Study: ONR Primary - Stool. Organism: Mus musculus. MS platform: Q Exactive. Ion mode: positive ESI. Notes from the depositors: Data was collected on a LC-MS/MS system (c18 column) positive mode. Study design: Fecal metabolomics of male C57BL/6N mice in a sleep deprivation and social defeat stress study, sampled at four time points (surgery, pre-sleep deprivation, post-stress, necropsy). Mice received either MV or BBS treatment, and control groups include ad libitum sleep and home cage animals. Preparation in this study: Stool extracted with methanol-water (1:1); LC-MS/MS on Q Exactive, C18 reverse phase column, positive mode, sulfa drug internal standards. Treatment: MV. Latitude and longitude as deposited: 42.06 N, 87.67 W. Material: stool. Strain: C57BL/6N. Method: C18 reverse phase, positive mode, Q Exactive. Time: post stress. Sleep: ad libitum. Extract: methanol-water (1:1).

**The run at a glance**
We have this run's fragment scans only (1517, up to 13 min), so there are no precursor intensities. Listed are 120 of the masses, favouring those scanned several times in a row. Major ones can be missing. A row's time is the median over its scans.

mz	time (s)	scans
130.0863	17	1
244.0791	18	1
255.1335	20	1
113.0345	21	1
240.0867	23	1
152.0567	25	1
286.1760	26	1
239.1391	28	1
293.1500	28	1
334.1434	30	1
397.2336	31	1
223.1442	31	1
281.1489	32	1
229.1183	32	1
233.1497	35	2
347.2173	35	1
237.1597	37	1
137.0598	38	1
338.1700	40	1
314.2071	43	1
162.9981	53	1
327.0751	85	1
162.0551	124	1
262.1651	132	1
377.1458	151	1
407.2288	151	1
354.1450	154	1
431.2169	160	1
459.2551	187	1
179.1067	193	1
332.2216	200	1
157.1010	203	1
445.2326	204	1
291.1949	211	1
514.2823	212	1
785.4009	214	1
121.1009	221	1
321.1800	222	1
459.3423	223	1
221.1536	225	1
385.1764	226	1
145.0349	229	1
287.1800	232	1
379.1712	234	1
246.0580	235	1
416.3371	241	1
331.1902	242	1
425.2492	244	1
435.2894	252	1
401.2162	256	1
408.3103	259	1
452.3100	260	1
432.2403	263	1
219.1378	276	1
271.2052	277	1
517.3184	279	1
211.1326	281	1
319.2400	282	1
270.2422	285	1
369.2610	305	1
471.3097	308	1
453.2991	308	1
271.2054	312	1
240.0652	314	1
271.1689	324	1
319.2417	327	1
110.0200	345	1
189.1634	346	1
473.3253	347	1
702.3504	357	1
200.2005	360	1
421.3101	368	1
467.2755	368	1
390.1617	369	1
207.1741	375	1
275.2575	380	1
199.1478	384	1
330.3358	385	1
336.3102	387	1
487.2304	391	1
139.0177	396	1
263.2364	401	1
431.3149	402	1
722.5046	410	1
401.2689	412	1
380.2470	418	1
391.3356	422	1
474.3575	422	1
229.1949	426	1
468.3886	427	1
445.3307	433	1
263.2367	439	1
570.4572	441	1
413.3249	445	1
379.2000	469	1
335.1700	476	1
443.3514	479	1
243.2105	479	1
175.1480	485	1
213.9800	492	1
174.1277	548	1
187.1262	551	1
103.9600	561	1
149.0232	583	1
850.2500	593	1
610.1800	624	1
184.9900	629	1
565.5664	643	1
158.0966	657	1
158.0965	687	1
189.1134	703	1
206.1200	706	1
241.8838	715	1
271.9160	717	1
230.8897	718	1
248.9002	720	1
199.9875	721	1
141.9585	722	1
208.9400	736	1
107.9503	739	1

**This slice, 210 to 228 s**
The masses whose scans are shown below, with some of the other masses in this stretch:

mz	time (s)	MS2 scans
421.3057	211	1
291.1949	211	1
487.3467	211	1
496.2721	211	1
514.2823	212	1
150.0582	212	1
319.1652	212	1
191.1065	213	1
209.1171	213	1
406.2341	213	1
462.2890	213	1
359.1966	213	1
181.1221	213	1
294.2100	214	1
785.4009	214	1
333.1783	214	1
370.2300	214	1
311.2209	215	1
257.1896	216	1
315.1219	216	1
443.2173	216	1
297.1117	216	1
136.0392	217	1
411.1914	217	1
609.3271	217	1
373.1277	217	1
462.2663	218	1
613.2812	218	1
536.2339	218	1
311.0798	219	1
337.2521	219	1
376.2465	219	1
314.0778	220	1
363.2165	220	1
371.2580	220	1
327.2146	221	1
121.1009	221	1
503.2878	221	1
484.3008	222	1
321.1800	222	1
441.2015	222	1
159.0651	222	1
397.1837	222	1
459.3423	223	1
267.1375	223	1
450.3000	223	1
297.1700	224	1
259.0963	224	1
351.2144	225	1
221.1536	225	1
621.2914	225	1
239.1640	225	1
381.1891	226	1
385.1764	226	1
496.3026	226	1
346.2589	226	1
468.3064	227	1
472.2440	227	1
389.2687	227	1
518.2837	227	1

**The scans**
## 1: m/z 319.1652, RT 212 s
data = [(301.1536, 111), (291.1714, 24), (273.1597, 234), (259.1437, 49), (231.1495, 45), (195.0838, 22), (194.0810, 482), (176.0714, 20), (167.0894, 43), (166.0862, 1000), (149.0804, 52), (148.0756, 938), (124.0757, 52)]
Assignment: Fragments: 273.1597 C16H21N2O2+, 194.0810 C10H12NO3+, 166.0862 C9H12NO2+, 148.0756 C9H10NO+. C17H23N2O4+; most likely C17H22N2O4 as [M+H]+. No structure assigned.

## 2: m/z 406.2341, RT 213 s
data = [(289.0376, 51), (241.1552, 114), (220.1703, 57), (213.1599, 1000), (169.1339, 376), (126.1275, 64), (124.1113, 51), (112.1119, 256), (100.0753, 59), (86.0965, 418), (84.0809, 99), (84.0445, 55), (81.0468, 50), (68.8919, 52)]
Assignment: Assigned product ions: 213.1599 C11H21N2O2+, 86.0965 C5H12N+. C21H32N3O5+; most likely C21H31N3O5 as [M+H]+. No structure assigned.

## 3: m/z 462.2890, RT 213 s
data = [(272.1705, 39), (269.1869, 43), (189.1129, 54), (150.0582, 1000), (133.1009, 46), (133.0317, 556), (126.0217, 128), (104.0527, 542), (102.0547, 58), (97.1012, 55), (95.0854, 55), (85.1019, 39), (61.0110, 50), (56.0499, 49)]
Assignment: Best ion formula, uncertain: C23H44NO6S+.

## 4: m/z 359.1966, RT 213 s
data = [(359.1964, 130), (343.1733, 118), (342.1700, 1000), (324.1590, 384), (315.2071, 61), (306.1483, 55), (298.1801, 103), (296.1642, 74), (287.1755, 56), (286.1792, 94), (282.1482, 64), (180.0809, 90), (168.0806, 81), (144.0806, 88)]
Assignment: Peaks explained: 342.1700 C20H24NO4+, 324.1590 C20H22NO3+, 298.1801 C19H24NO2+. C20H27N2O4+; most likely C20H26N2O4 as [M+H]+. No structure assigned.
Chance of each structure for C20H26N2O4 [M+H]+:
- O=C(O)CCCCCCCC1NC(C(=O)O)Cc2c1[nH]c1ccccc21 (in silico) (17%)
- not listed (83%)

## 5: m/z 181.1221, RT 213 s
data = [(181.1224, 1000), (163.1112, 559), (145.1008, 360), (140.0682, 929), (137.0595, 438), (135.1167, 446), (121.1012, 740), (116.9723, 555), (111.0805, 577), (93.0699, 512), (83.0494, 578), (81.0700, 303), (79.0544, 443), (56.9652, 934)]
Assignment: Neutral losses: H2O to 163.1112, 2 H2O to 145.1008, CH2O2 to 135.1167, C2H4O2 to 121.1012. By mass alone: 135.1167 C10H15+, 121.1012 C9H13+, 111.0805 C7H11O+, 93.0699 C7H9+, 83.0494 C5H7O+.

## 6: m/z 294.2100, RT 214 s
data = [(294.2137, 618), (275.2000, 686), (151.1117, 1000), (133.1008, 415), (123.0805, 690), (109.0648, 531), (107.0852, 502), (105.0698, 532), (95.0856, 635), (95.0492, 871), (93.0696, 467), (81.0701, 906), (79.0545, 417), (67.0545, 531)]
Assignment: By mass alone: 93.0696 C7H9+, 81.0701 C6H9+, 79.0545 C6H7+, 67.0545 C5H7+. Candidate ion formulas, none certain: C14H32NO3S+, score 0.08.

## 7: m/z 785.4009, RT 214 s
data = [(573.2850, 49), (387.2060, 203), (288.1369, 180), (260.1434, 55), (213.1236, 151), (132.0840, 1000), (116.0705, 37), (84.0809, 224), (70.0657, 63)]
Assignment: Fragments: 132.0840 C6H14NS+, 84.0809 C5H10N+. C38H57N8O8S+; most likely C38H56N8O8S as [M+H]+. No structure assigned.
Chance of each structure for C38H56N8O8S [M+H]+:
- CSCCC(C(=O)NC(CCC(N)=O)C(=O)NC(C(=O)NC(Cc1c[nH]c2ccccc12)C(=O)N1CCCC1C(=O)N1CCCC1C(=O)O)C(C)C)N(C)C (in silico) (10%)
- not listed (90%)

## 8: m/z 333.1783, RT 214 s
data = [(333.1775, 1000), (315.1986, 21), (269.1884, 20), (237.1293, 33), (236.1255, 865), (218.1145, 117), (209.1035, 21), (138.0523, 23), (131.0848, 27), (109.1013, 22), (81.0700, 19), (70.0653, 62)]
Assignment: Assigned ions: 236.1255 C11H19NNaO3+, 218.1145 C11H17NNaO2+, 70.0653 C4H8N+. Best ion formula, uncertain: C16H26N2NaO4+.

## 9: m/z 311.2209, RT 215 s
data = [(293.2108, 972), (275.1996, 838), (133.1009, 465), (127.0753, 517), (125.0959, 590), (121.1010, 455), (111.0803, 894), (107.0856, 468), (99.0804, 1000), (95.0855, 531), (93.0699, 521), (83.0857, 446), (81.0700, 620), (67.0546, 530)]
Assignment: Fragment formulas: 293.2108 C18H29O3+, 111.0803 C7H11O+, 99.0804 C6H11O+. Composition C18H31O4+; not identified further.

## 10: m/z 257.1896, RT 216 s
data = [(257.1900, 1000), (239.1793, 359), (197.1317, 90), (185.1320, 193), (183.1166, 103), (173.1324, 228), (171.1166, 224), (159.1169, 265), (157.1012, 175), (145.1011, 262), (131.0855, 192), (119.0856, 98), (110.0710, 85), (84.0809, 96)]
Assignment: Assigned ions: 239.1793 C18H23+, 159.1169 C12H15+. Precursor ion composition C18H25O+; no structure assigned.

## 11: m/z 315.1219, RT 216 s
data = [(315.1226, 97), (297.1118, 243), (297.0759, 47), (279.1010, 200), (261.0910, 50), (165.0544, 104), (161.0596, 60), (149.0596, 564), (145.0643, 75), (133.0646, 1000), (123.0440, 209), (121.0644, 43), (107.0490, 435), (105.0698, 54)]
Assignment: Neutral losses: H2O to 297.1118, 2 H2O to 279.1010. Assigned product ions: 149.0596 C9H9O2+, 133.0646 C9H9O+, 107.0490 C7H7O+. C18H19O5+; most likely C18H18O5 as [M+H]+. No structure assigned.
Chance of each structure for C18H18O5 [M+H]+:
- 5-Hydroxyenterolactone, O=C1OCC(Cc2cccc(O)c2)C1Cc1cc(O)cc(O)c1 (26%)
- 4'-Hydroxyenterolactone, O=C1OCC(Cc2ccc(O)c(O)c2)C1Cc1cccc(O)c1 (10%)
- 4-Hydroxyenterolactone, O=C1OCC(Cc2cccc(O)c2)C1Cc1ccc(O)c(O)c1 (8%)
- 6'-Hydroxyenterolactone, O=C1OCC(Cc2cc(O)ccc2O)C1Cc1cccc(O)c1 (4%)
- 6-Hydroxyenterolactone, O=C1OCC(Cc2cccc(O)c2)C1Cc1cc(O)ccc1O (4%)
- not listed (48%)

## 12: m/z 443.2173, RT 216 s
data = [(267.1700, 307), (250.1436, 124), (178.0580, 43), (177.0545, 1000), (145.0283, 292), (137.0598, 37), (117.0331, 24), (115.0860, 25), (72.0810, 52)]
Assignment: Assigned product ions: 267.1700 C14H23N2O3+, 250.1436 C14H20NO3+, 177.0545 C10H9O3+, 145.0283 C9H5O2+. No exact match. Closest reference: Diferuloyl putrescine, COc1cc(C=CC(=O)NCCCCNC(=O)C=Cc2ccc(O)c(OC)c2)ccc1O ([M+H]+ 441.2020), shifted by +2.0157 (+H2). 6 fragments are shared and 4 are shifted. That gives C24H30N2O6 ([M+H]+). Likely change: two more hydrogens (a reduced form). The formula is firmer than the structure.

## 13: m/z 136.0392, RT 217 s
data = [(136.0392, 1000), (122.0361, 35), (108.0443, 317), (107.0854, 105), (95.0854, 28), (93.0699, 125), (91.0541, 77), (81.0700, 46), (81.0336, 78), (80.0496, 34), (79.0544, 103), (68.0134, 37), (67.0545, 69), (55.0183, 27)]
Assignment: Neutral losses: CO to 108.0443. Assigned ions: 108.0443 C6H6NO+, 81.0336 C5H5O+, 68.0134 C3H2NO+. Composition C7H6NO2+; not identified further.

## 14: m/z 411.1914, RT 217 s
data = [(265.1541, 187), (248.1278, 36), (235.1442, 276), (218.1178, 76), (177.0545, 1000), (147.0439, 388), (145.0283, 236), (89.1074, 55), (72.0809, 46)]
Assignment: Fragments: 235.1442 C13H19N2O2+, 177.0545 C10H9O3+, 147.0439 C9H7O2+, 145.0283 C9H5O2+. Likely COc1cc(C=CC(=O)NCCCCNC(=O)C=Cc2ccc(O)cc2)ccc1O (C23H26N2O5, [M+H]+).
Chance of each structure for C23H26N2O5 [M+H]+:
- COc1cc(C=CC(=O)NCCCCNC(=O)C=Cc2ccc(O)cc2)ccc1O (73%)
- Coumaroyl feruloylputrescine, COc1cc(C=CC(=O)N(CCCCN)C(=O)C=Cc2ccc(O)cc2)ccc1O (4%)
- not listed (23%)

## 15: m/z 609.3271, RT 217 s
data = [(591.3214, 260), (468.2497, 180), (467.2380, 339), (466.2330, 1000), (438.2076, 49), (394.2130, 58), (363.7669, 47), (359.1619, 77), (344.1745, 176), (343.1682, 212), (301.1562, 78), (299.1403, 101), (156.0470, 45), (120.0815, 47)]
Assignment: Fragments: 468.2497 C26H34N3O5+, 466.2330 C26H32N3O5+, 343.1682 C24H23O2+. C33H45N4O7+; most likely C33H44N4O7 as [M+H]+. No structure assigned.

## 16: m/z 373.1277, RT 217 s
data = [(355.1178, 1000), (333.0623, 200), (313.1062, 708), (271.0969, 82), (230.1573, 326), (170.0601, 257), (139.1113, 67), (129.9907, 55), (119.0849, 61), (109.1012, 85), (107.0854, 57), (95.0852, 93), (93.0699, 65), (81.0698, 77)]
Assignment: Neutral losses: H2O to 355.1178, C2H4O2 to 313.1062. Assigned ions: 355.1178 C20H19O6+, 313.1062 C18H17O5+. Best ion formula, uncertain: C20H21O7+.

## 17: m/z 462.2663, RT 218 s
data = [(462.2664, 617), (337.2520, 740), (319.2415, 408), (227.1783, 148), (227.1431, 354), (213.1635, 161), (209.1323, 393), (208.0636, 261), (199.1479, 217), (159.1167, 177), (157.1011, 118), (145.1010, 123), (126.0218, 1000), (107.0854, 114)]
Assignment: Assigned product ions: 337.2520 C24H33O+, 319.2415 C24H31+, 126.0218 C2H8NO3S+. Best ion formula, uncertain: C26H40NO4S+.

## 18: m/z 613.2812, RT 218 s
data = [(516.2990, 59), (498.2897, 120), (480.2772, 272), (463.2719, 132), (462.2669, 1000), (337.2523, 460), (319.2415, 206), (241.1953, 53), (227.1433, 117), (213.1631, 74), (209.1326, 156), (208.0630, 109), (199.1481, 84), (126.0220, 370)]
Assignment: Fragment formulas: 498.2897 C23H48NO6S2+, 126.0220 C2H8NO3S+. Composition C26H49N2O10S2+; not identified further. Likely class: Steroids and steroid derivatives.

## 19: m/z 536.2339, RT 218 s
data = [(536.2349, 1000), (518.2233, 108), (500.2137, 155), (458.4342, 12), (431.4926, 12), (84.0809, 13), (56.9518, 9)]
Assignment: Neutral losses: H2O to 518.2233, 2 H2O to 500.2137. Assigned ions: 518.2233 C24H32N5O8+, 500.2137 C24H30N5O7+. Best ion formula, uncertain: C24H34N5O9+.
Chance of each structure for C24H33N5O9 [M+H]+:
- Cc1cc2nc3c(=O)n(CCCCCCC(=O)O)c(=O)[nH]c3nc2cc1NCC(O)C(O)C(O)C(O)CO (6%)
- Cc1cc2nc3c(=O)[nH]c(=O)nc-3n(CCCCCCC(=O)O)c2cc1NCC(O)C(O)C(O)C(O)CO (5%)
- not listed (89%)

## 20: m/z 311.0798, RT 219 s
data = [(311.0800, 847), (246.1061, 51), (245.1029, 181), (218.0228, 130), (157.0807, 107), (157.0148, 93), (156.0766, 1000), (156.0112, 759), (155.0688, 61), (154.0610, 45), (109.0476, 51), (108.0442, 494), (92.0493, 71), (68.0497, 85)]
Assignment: Assigned ions: 156.0766 C6H10N3O2+, 156.0112 C6H6NO2S+. Likely Sulfadimethoxine, COc1cc(NS(=O)(=O)c2ccc(N)cc2)nc(OC)n1 (C12H14N4O4S, [M+H]+). Likely class: Benzene and substituted derivatives.
Chance of each structure for C12H14N4O4S [M+H]+:
- Sulfadimethoxine, COc1cc(NS(=O)(=O)c2ccc(N)cc2)nc(OC)n1 (79%)
- sulphamoprine, COc1cc(OC)nc(NS(=O)(=O)c2ccc(N)cc2)n1 (9%)
- Sulfadoxine, COc1ncnc(NS(=O)(=O)c2ccc(N)cc2)c1OC (5%)
- not listed (7%)

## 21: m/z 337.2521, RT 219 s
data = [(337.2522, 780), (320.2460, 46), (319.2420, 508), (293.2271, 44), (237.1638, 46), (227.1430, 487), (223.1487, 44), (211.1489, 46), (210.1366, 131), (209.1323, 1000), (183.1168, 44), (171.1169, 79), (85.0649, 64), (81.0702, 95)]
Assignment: Assigned ions: 319.2420 C24H31+, 227.1430 C16H19O+, 209.1323 C16H17+. Best ion formula, uncertain: C24H33O+.

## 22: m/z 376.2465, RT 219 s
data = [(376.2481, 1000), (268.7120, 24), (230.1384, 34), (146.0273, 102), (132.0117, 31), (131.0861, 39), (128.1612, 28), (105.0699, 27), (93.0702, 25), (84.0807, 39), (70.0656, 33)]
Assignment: Best ion formula, uncertain: C22H34NO4+. A better scan would help confirm this.

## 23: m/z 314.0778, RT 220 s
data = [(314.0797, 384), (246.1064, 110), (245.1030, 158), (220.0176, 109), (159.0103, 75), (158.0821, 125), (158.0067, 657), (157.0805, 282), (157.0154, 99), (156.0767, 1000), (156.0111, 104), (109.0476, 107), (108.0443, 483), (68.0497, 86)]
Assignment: By mass alone: 156.0767 C6H10N3O2+, 108.0443 C6H6NO+, 68.0497 C4H6N+.

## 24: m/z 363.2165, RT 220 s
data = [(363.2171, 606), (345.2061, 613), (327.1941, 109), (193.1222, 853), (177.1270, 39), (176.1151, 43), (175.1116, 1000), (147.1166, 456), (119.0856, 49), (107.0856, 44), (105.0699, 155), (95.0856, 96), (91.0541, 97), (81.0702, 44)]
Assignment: Fragment formulas: 345.2061 C21H29O4+, 193.1222 C12H17O2+, 175.1116 C12H15O+, 147.1166 C11H15+. Composition C21H31O5+; not identified further.
Chance of each structure for C21H30O5 [M+H]+:
- Poststerone, CC(=O)C1CCC2(O)C3=CC(=O)C4CC(O)C(O)CC4(C)C3CCC12C (12%)
- Chaetopenoid D, CCC(C=CC=CC(=O)OC1C=CC2=CC(O)C(O)CC2(C)C1C)CO (11%)
- not listed (77%)

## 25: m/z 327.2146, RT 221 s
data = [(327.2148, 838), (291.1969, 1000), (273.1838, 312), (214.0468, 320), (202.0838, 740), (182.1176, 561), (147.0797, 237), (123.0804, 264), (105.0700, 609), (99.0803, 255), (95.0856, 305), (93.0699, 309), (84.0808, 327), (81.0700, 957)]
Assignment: Neutral losses: 3 H2O to 273.1838. By mass alone: 105.0700 C8H9+, 95.0856 C7H11+, 93.0699 C7H9+, 84.0808 C5H10N+, 81.0700 C6H9+. Possible markers: 84.0808 (lysine or pipecolate immonium).

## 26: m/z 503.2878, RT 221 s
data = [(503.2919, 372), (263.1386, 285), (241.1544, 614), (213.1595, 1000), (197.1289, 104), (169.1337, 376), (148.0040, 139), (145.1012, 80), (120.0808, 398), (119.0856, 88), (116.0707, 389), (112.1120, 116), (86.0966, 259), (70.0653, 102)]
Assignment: Fragment formulas: 241.1544 C12H21N2O3+, 213.1595 C11H21N2O2+, 120.0808 C8H10N+. Composition C26H39N4O6+; not identified further.

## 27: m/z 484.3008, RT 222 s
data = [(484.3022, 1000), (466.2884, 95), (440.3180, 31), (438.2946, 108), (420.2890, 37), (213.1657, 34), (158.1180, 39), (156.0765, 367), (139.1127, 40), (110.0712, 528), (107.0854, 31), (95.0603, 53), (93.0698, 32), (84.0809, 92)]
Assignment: Neutral losses: CH2O2 to 438.2946. C24H42N3O7+; most likely C24H41N3O7 as [M+H]+. No structure assigned. A better scan would help confirm this.

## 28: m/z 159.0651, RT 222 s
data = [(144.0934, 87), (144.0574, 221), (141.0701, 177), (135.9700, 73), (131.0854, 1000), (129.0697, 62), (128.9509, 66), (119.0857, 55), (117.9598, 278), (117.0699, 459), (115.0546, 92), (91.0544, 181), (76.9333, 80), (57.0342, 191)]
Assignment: Best ion formula, uncertain: C7H11O4+. A better scan would help confirm this.

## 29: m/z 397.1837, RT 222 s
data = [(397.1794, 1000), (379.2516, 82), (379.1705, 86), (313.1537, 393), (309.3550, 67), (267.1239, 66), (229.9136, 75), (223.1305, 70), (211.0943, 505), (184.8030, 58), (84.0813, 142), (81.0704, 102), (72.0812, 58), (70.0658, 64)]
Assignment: By mass alone: 84.0813 C5H10N+, 81.0704 C6H9+, 72.0812 C4H10N+, 70.0658 C4H8N+. Possible markers: 84.0813 (lysine or pipecolate immonium). Candidate ion formulas, none certain: C19H26N4NaO4+, score 0.08.

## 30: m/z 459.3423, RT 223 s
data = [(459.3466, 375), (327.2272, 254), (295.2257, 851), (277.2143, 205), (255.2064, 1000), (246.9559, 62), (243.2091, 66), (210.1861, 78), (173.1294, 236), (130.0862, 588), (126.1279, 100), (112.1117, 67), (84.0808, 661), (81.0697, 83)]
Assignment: Fragments: 295.2257 C18H31O3+, 255.2064 C14H27N2O2+, 130.0862 C6H12NO2+, 84.0808 C5H10N+. C24H47N2O6+; most likely C24H46N2O6 as [M+H]+. No structure assigned.

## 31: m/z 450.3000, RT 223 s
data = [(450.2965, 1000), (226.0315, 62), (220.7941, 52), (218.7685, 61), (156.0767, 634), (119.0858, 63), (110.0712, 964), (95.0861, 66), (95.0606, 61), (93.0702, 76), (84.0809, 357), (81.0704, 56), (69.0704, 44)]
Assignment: By mass alone: 156.0767 C6H10N3O2+, 110.0712 C5H8N3+, 95.0861 C7H11+, 93.0702 C7H9+, 84.0809 C5H10N+. Possible markers: 110.0712 (histidine immonium), 84.0809 (lysine or pipecolate immonium).

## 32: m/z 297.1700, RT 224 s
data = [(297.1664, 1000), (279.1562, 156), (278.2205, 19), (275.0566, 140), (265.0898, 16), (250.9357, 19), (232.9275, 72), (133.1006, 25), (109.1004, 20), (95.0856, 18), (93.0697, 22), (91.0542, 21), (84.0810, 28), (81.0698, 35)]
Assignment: By mass alone: 133.1006 C10H13+, 93.0697 C7H9+, 91.0542 C7H7+, 84.0810 C5H10N+, 81.0698 C6H9+. Possible markers: 84.0810 (lysine or pipecolate immonium).

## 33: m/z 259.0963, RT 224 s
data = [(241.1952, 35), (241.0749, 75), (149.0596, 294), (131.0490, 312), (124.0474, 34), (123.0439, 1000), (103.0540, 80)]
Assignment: Assigned product ions: 131.0490 C9H7O+, 123.0439 C7H7O2+. C15H15O4+; most likely C15H14O4 as [M+H]+. No structure assigned.

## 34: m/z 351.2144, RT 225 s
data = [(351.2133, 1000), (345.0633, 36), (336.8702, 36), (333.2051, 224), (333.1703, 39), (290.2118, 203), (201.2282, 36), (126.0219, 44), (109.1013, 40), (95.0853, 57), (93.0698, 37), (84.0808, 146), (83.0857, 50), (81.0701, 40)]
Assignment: Neutral losses: H2O to 333.2051. By mass alone: 109.1013 C8H13+, 95.0853 C7H11+, 84.0808 C5H10N+, 83.0857 C6H11+, 81.0701 C6H9+. Possible markers: 84.0808 (lysine or pipecolate immonium).

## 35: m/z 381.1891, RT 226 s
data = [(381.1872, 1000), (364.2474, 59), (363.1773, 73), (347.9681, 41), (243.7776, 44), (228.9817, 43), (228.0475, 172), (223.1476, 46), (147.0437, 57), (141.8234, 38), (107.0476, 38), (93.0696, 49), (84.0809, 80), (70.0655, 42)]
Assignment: By mass alone: 93.0696 C7H9+, 84.0809 C5H10N+, 70.0655 C4H8N+. Possible markers: 84.0809 (lysine or pipecolate immonium), 70.0655 (proline immonium).

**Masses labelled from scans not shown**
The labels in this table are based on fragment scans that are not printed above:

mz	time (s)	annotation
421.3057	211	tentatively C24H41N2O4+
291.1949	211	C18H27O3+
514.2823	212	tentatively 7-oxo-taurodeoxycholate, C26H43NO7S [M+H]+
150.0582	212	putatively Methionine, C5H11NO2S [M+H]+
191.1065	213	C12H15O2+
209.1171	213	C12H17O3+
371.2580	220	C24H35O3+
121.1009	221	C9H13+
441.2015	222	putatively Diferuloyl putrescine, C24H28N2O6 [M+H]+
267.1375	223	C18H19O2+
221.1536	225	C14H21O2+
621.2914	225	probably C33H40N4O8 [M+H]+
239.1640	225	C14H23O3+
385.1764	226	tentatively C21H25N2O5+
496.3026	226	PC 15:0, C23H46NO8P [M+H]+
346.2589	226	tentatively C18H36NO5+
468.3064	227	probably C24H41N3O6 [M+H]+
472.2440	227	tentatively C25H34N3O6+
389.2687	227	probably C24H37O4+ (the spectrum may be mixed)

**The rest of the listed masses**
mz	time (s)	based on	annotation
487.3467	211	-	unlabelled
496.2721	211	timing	probably [M+H-H2O]+ of the molecule that gives 514.2823 (tentatively 7-oxo-taurodeoxycholate)
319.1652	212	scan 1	probably C17H22N2O4 [M+H]+
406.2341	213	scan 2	probably C21H31N3O5 [M+H]+
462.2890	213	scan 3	tentatively C23H44NO6S+
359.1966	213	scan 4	probably C20H26N2O4 [M+H]+
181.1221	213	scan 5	unlabelled
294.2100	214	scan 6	unlabelled
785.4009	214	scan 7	probably C38H56N8O8S [M+H]+
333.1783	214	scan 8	tentatively C16H26N2NaO4+
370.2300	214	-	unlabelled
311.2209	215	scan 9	C18H31O4+
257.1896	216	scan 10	C18H25O+
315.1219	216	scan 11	probably C18H18O5 [M+H]+
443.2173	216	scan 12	probably C24H30N2O6 [M+H]+
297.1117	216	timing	probably [M+H-H2O]+ of the molecule that gives 315.1219 (C18H18O5)
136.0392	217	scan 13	probably C7H6NO2+
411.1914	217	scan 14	likely COc1cc(C=CC(=O)NCCCCNC(=O)C=Cc2ccc(O)cc2)ccc1O, C23H26N2O5 [M+H]+
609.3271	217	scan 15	probably C33H44N4O7 [M+H]+
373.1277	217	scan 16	tentatively C20H21O7+
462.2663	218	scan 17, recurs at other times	tentatively C26H40NO4S+ (perhaps background, or a peak's tail)
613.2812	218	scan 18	C26H49N2O10S2+
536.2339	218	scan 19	tentatively C24H34N5O9+
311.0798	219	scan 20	likely Sulfadimethoxine, C12H14N4O4S [M+H]+, often an added standard
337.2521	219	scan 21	tentatively C24H33O+
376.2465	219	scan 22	tentatively C22H34NO4+
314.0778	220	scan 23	unlabelled
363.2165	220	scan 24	C21H31O5+
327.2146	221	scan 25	unlabelled
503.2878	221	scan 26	C26H39N4O6+
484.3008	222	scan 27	probably C24H41N3O7 [M+H]+
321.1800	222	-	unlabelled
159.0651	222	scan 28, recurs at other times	tentatively C7H11O4+ (perhaps background, or a peak's tail)
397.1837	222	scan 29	unlabelled
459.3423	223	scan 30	probably C24H46N2O6 [M+H]+
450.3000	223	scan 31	unlabelled
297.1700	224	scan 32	unlabelled
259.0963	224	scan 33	probably C15H14O4 [M+H]+
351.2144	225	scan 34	unlabelled
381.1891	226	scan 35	unlabelled
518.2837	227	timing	probably [M+Na]+ of the molecule that gives 496.3026 (PC 15:0)

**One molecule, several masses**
- At 212 s, 2 masses probably come from one molecule, tentatively 7-oxo-taurodeoxycholate (C26H43NO7S): 514.2823 [M+H]+ and 496.2721 [M+H-H2O]+.
- At 216 s, 2 masses probably come from one molecule, C18H18O5: 315.1219 [M+H]+ and 297.1117 [M+H-H2O]+.
- At 226 s, 2 masses probably come from one molecule, PC 15:0 (C23H46NO8P): 496.3026 [M+H]+ and 518.2837 [M+Na]+.